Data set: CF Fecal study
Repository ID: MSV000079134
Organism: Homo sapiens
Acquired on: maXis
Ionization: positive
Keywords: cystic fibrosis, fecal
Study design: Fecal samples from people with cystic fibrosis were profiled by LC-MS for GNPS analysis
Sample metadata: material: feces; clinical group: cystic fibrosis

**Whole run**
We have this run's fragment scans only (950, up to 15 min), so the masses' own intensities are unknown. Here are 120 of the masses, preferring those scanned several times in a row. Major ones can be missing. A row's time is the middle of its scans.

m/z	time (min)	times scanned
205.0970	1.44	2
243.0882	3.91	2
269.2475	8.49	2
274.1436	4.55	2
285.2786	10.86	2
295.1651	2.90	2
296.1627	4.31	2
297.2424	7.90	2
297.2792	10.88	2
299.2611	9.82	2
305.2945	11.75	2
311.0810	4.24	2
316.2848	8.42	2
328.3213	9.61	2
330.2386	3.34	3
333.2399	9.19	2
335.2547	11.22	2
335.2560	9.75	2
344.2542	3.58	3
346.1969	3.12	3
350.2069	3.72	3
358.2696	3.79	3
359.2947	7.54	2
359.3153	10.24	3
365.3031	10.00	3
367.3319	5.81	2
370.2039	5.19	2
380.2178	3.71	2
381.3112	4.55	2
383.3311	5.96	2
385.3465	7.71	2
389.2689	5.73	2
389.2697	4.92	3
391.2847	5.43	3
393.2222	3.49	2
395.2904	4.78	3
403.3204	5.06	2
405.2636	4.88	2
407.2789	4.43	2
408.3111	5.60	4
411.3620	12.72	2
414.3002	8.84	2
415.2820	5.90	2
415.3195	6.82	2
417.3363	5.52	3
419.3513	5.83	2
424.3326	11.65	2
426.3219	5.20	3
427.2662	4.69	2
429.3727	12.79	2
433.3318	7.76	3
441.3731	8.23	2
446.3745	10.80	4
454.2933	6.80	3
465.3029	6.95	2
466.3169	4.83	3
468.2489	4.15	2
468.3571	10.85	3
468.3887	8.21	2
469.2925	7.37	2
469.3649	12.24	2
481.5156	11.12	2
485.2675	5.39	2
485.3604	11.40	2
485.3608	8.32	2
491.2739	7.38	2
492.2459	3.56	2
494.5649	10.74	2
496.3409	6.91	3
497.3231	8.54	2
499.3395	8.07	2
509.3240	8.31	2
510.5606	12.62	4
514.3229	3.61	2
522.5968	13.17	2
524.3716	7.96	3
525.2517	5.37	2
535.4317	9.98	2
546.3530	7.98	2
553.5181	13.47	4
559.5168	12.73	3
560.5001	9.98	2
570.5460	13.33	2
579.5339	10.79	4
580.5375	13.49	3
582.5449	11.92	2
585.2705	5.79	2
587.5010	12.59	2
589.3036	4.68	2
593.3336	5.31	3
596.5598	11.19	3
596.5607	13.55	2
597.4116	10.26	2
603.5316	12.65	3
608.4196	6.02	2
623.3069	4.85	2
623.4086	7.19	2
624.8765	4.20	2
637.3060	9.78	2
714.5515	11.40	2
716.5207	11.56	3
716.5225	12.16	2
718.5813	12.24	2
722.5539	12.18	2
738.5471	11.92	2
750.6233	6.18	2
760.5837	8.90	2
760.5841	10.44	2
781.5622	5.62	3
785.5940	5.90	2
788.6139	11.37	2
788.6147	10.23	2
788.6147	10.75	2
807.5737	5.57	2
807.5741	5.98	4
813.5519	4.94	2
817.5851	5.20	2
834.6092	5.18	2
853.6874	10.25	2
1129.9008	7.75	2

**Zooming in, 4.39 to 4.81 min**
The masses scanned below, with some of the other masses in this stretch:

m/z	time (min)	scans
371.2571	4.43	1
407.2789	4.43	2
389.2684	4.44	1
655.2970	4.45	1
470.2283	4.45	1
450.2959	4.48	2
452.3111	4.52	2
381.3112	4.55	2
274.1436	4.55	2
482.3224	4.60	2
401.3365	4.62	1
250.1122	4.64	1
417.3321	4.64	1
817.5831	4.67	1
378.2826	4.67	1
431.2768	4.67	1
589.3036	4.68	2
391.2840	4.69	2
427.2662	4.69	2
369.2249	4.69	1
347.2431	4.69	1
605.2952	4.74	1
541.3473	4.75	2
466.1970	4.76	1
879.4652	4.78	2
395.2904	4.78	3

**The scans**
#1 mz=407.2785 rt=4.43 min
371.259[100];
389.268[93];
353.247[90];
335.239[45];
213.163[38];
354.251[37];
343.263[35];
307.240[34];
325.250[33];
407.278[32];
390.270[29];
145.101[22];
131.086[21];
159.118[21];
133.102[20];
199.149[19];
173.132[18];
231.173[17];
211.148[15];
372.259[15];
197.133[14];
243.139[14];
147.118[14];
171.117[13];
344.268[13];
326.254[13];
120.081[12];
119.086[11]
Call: Formula C24H38O5, ion [M+H]+. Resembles 3-alpha-7-beta-12-keto (C12CC(=O)C3(C)C(C(C)CCC(=O)O)CCC3C1C(O)CC1CC(O)CCC12C) but not peak for peak; possibly an isomer. Class: Lipids and lipid-like molecules / Steroids and steroid derivatives.
Peak assignments:
119.086: C9H11+
131.086: C10H11+
133.102: C10H13+
145.101: C11H13+
147.118: C11H15+
159.118: C12H15+
171.117: C13H15+
173.132: C13H17+
211.148: C16H19+
213.163: C16H21+
231.173: C16H23O+
343.263: C23H35O2+
353.247: C24H33O2+
371.259: C24H35O3+
389.268: C24H37O4+
407.278: precursor

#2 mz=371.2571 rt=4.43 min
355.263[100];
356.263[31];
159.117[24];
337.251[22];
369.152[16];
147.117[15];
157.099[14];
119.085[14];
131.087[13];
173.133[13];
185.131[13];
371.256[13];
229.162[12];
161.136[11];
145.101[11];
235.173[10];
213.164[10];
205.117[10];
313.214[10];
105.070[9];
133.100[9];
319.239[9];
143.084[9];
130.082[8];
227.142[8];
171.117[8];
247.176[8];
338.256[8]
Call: The ion is C24H35O3+. Possibly formed in the source.

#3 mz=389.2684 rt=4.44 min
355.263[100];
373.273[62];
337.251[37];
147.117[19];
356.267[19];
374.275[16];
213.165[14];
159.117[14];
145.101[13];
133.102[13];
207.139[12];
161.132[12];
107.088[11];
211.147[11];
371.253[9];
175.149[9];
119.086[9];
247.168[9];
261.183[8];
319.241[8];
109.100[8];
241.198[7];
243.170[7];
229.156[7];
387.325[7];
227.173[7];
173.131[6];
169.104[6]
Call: Tentative composition C24H37O4+.

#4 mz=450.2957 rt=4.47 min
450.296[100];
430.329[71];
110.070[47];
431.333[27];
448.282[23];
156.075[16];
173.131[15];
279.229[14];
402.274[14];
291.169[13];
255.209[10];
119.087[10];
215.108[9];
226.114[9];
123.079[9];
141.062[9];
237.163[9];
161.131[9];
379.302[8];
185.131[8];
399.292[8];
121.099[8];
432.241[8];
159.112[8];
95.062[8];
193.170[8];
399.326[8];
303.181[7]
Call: Tentative composition C24H40N3O5+. This ion alone may not settle the call.

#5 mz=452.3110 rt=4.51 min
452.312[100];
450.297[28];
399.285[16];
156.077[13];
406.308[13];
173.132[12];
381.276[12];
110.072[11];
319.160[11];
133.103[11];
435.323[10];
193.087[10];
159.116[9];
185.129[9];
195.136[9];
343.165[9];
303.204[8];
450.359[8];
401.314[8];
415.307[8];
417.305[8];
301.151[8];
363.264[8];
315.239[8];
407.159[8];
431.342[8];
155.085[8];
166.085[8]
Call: The ion is C24H42N3O5+. A better scan would help confirm this.

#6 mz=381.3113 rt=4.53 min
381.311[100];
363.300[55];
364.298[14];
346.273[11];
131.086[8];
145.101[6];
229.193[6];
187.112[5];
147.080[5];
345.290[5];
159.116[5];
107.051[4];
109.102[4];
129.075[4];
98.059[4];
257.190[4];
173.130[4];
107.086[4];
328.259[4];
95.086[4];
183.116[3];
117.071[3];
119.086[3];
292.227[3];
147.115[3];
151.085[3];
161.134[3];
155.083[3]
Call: Tentative composition C22H41N2O3+. Confidence 0.80.
Peak assignments:
95.086: C7H11+
98.059: C5H8NO+
107.086: C8H11+
109.102: C8H13+
119.086: C9H11+
131.086: C10H11+
145.101: C11H13+
147.080: C10H11O+
183.116: C14H15+
187.112: C13H15O+
292.227: C18H30NO2+
345.290: C22H37N2O+
346.273: C22H36NO2+
363.300: C22H39N2O2+
381.311: precursor

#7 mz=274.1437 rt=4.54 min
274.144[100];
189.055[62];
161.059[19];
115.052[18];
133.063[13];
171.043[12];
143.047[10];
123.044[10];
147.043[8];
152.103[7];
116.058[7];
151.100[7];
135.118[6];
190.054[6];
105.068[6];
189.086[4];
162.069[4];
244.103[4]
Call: Formula candidates: C16H20NO3+, score 0.85. Top candidate: [M+H]+ of C16H19NO3. Assuming C16H20NO3+: assigned ions: 189.055 C11H9O3+, 171.043 C11H7O2+, 161.059 C10H9O2+, 147.043 C9H7O2+, 135.118 C10H15+, 123.044 C7H7O2+.

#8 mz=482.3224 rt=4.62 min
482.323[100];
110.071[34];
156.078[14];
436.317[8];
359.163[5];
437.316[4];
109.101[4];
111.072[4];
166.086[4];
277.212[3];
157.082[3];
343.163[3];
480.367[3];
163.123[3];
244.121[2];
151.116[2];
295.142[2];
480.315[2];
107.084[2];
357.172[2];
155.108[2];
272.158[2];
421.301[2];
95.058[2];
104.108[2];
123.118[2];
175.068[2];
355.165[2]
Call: Formula candidates: C25H44N3O6+, score 0.30. Neutral losses: CH2O2 to 436.317. By mass alone: 163.123 C10H15N2+, 110.071 C5H8N3+, 109.101 C8H13+, 104.108 C5H14NO+. Commonly read as 110.071 (histidine immonium), though other structures fit.

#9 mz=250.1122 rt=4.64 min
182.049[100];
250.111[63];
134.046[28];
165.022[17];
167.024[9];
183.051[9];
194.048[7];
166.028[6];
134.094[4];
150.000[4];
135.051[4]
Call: Likely formula C11H15N5S ([M+H]+, ion C11H16N5S+). Confidence 0.98.
Candidates for C11H15N5S [M+H]+, with the chance of each:
N-(3-methylbut-2-enyl)-2-methylsulfanyl-7H-purin-6-amine, CSc1nc(NCC=C(C)C)c2[nH]cnc2n1 (34%)
something else (66%)
Peak assignments:
134.046: C5H4N5+
165.022: C6H5N4S+
182.049: C6H8N5S+
250.111: precursor

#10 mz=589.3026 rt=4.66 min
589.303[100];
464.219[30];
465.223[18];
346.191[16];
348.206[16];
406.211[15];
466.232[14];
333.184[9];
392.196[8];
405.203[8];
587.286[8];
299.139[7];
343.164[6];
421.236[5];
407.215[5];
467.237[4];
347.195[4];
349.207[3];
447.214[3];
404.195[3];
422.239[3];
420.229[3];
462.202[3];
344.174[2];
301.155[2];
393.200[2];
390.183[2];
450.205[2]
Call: Likely formula C33H40N4O6 ([M+H]+, ion C33H41N4O6+). Confidence 0.81.
Candidates for C33H40N4O6 [M+H]+, with the chance of each:
CC=C1C(=CC2=NC(=Cc3[nH]c(CC4NC(=O)C(CC)=C4C)c(C)c3CCC(=O)O)C(CCC(=O)O)=C2C)NC(=O)C1C (in silico) (10%)
something else (90%)
Peak assignments:
299.139: C17H19N2O3+
301.155: C17H21N2O3+
333.184: C23H25O2+
343.164: C19H23N2O4+
344.174: C22H22N3O+
346.191: C22H24N3O+
348.206: C22H26N3O+
392.196: C23H26N3O3+
404.195: C24H26N3O3+
405.203: C21H29N2O6+
406.211: C24H28N3O3+
420.229: C25H30N3O3+
450.205: C30H28NO3+
462.202: C26H28N3O5+
464.219: C26H30N3O5+
465.223: C26H31N3O5+•
466.232: C26H32N3O5+
589.303: precursor

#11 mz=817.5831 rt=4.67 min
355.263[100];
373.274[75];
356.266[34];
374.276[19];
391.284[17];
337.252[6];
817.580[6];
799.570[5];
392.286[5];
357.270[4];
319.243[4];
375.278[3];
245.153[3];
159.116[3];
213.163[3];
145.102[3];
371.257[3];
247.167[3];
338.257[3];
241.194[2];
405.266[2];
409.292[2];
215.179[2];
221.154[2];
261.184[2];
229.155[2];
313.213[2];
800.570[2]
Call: The ion is C48H81O10+. Confidence 1.00. Likely class: Steroids and steroid derivatives.
Peak assignments:
337.252: C24H33O+
355.263: C24H35O2+
373.274: C24H37O3+
391.284: C24H39O4+
799.570: C48H79O9+
817.580: precursor

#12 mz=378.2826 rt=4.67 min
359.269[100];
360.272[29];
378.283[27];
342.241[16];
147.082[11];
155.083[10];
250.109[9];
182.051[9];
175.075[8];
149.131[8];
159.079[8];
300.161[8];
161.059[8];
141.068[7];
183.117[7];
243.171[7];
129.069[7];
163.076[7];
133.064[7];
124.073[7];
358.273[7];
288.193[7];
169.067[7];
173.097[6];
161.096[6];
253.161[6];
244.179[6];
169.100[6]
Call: Tentative composition C22H37N2O3+. What was isolated is the M+1 isotope of that ion. Confidence 0.87.

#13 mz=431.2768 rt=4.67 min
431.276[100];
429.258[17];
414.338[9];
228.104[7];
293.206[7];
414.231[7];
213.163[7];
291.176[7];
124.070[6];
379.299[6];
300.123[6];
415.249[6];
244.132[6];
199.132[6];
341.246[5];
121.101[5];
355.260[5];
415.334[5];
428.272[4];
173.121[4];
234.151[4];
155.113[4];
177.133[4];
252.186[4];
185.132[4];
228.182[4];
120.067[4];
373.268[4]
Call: Tentative composition C24H40NaO5+.

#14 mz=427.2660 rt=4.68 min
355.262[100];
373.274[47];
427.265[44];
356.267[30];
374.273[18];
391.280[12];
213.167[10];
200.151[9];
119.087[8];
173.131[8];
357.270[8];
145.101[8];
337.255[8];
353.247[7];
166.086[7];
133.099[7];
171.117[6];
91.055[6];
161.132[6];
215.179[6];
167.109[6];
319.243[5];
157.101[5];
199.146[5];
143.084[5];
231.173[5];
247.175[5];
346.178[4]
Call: By mass alone: 171.117 C13H15+, 161.132 C12H17+, 157.101 C12H13+, 145.101 C11H13+, 91.055 C7H7+.

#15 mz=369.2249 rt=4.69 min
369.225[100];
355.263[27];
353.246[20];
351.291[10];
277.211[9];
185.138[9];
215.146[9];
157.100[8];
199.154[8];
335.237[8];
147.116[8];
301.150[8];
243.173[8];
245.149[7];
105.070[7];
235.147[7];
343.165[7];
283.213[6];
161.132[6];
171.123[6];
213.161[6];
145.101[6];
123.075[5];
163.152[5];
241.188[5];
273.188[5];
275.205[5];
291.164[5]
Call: The ion is C18H34NaO6+. This ion alone may not settle the call.

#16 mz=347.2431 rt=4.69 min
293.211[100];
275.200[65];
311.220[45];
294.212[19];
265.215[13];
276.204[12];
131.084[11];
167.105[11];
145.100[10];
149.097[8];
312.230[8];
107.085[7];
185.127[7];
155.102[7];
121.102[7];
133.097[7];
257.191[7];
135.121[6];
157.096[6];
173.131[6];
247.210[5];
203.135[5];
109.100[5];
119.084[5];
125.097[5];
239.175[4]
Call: Likely formula C18H34O6 ([M+H]+, ion C18H35O6+). A better scan would help confirm this. Confidence 0.93.
Candidates for C18H34O6 [M+H]+, with the chance of each:
Phloionic acid, O=C(O)CCCCCCCC(O)C(O)CCCCCCCC(=O)O (42%)
13-(2,3-dihydroxycyclopentyl)-6,7-dihydroxytridecanoic acid, O=C(O)CCCCC(O)C(O)CCCCCCC1CCC(O)C1O (3%)
something else (55%)
Peak assignments:
107.085: C8H11+
121.102: C9H13+
145.100: C11H13+
257.191: C18H25O+
265.215: C17H29O2+
275.200: C18H27O2+
293.211: C18H29O3+

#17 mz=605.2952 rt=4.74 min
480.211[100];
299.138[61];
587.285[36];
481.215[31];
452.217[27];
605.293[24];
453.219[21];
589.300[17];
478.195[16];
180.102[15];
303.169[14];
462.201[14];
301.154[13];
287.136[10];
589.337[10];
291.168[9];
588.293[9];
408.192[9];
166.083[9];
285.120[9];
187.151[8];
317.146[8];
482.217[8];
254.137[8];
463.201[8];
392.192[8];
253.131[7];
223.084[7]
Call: Likely formula C33H40N4O7 ([M+H]+, ion C33H41N4O7+). Confidence 0.94. Likely class: Tetrapyrroles and derivatives.
Peak assignments:
180.102: C10H14NO2+
285.120: C11H17N4O5+
299.138: C17H19N2O3+
301.154: C17H21N2O3+
303.169: C17H23N2O3+
317.146: C12H21N4O6+
408.192: C23H26N3O4+
452.217: C25H30N3O5+
462.201: C26H28N3O5+
463.201: C30H27N2O3+
478.195: C26H28N3O6+
480.211: C26H30N3O6+
587.285: C33H39N4O6+

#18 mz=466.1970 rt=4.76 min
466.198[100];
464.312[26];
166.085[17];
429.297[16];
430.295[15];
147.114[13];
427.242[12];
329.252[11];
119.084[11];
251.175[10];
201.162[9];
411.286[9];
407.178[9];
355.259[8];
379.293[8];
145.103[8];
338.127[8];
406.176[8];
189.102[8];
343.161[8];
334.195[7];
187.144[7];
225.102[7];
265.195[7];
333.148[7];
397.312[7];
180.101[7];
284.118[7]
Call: Neutral losses: C2H4O2 to 406.176.

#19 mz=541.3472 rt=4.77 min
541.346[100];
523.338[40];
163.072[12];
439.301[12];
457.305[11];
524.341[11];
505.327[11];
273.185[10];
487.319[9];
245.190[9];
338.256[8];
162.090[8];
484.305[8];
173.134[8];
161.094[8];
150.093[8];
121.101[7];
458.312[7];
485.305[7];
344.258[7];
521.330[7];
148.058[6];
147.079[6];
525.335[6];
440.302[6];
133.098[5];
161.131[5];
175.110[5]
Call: Tentative composition C28H49N2O8+. A better scan would help confirm this. Confidence 0.72.
Peak assignments:
121.101: C9H13+
133.098: C5H13N2O2+
163.072: C5H11N2O4+
245.190: C17H25O+
273.185: C18H25O2+
338.256: C19H34N2O3+•
344.258: C22H34NO2+
439.301: C20H43N2O8+
457.305: C27H41N2O4+
458.312: C24H44NO7+
484.305: C26H44O8+•
487.319: C28H43N2O5+
505.327: C28H45N2O6+
523.338: C28H47N2O7+
541.346: precursor

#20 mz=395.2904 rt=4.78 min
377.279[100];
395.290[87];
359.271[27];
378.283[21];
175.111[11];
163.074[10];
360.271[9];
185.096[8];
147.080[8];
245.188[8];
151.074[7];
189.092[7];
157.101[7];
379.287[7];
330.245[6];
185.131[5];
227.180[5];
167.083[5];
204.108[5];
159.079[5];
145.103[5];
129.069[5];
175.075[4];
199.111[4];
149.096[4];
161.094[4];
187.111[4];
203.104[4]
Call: Tentative composition C22H39N2O4+. This ion alone may not settle the call. Confidence 0.75.
Peak assignments:
129.069: C10H9+
147.080: C10H11O+
149.096: C10H13O+
157.101: C12H13+
163.074: C10H11O2+
175.075: C11H11O2+
175.111: C12H15O+
185.096: C13H13O+
199.111: C14H15O+
359.271: C22H35N2O2+
377.279: C22H37N2O3+
395.290: precursor

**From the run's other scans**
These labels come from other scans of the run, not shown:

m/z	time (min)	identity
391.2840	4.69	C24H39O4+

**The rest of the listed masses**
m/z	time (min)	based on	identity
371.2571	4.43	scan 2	probably C24H35O3+
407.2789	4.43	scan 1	tentatively 3-alpha-7-beta-12-keto or an isomer, C24H38O5 [M+H]+
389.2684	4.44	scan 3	tentatively C24H37O4+
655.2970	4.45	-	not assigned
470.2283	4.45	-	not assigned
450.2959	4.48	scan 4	tentatively C24H40N3O5+
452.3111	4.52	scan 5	probably C24H42N3O5+
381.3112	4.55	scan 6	tentatively C22H41N2O3+
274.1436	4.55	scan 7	not assigned
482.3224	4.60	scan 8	not assigned
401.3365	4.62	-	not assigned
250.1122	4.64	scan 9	probably C11H15N5S [M+H]+
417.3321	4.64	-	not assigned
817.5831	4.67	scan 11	C48H81O10+
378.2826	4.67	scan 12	perhaps an isotope peak of C22H37N2O3+
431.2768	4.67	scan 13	tentatively C24H40NaO5+
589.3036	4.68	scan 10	probably C33H40N4O6 [M+H]+
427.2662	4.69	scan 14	not assigned
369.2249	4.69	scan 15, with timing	probably [M+Na]+ of the molecule that gives 347.2431 (C18H34O6)
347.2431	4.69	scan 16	probably C18H34O6 [M+H]+
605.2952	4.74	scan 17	probably C33H40N4O7 [M+H]+
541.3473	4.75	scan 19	tentatively C28H49N2O8+
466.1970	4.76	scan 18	not assigned
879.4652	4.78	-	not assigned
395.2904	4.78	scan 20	tentatively C22H39N2O4+

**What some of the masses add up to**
- At 4.69 min, 2 masses probably come from one molecule, C18H34O6: 347.2431 [M+H]+ and 369.2249 [M+Na]+.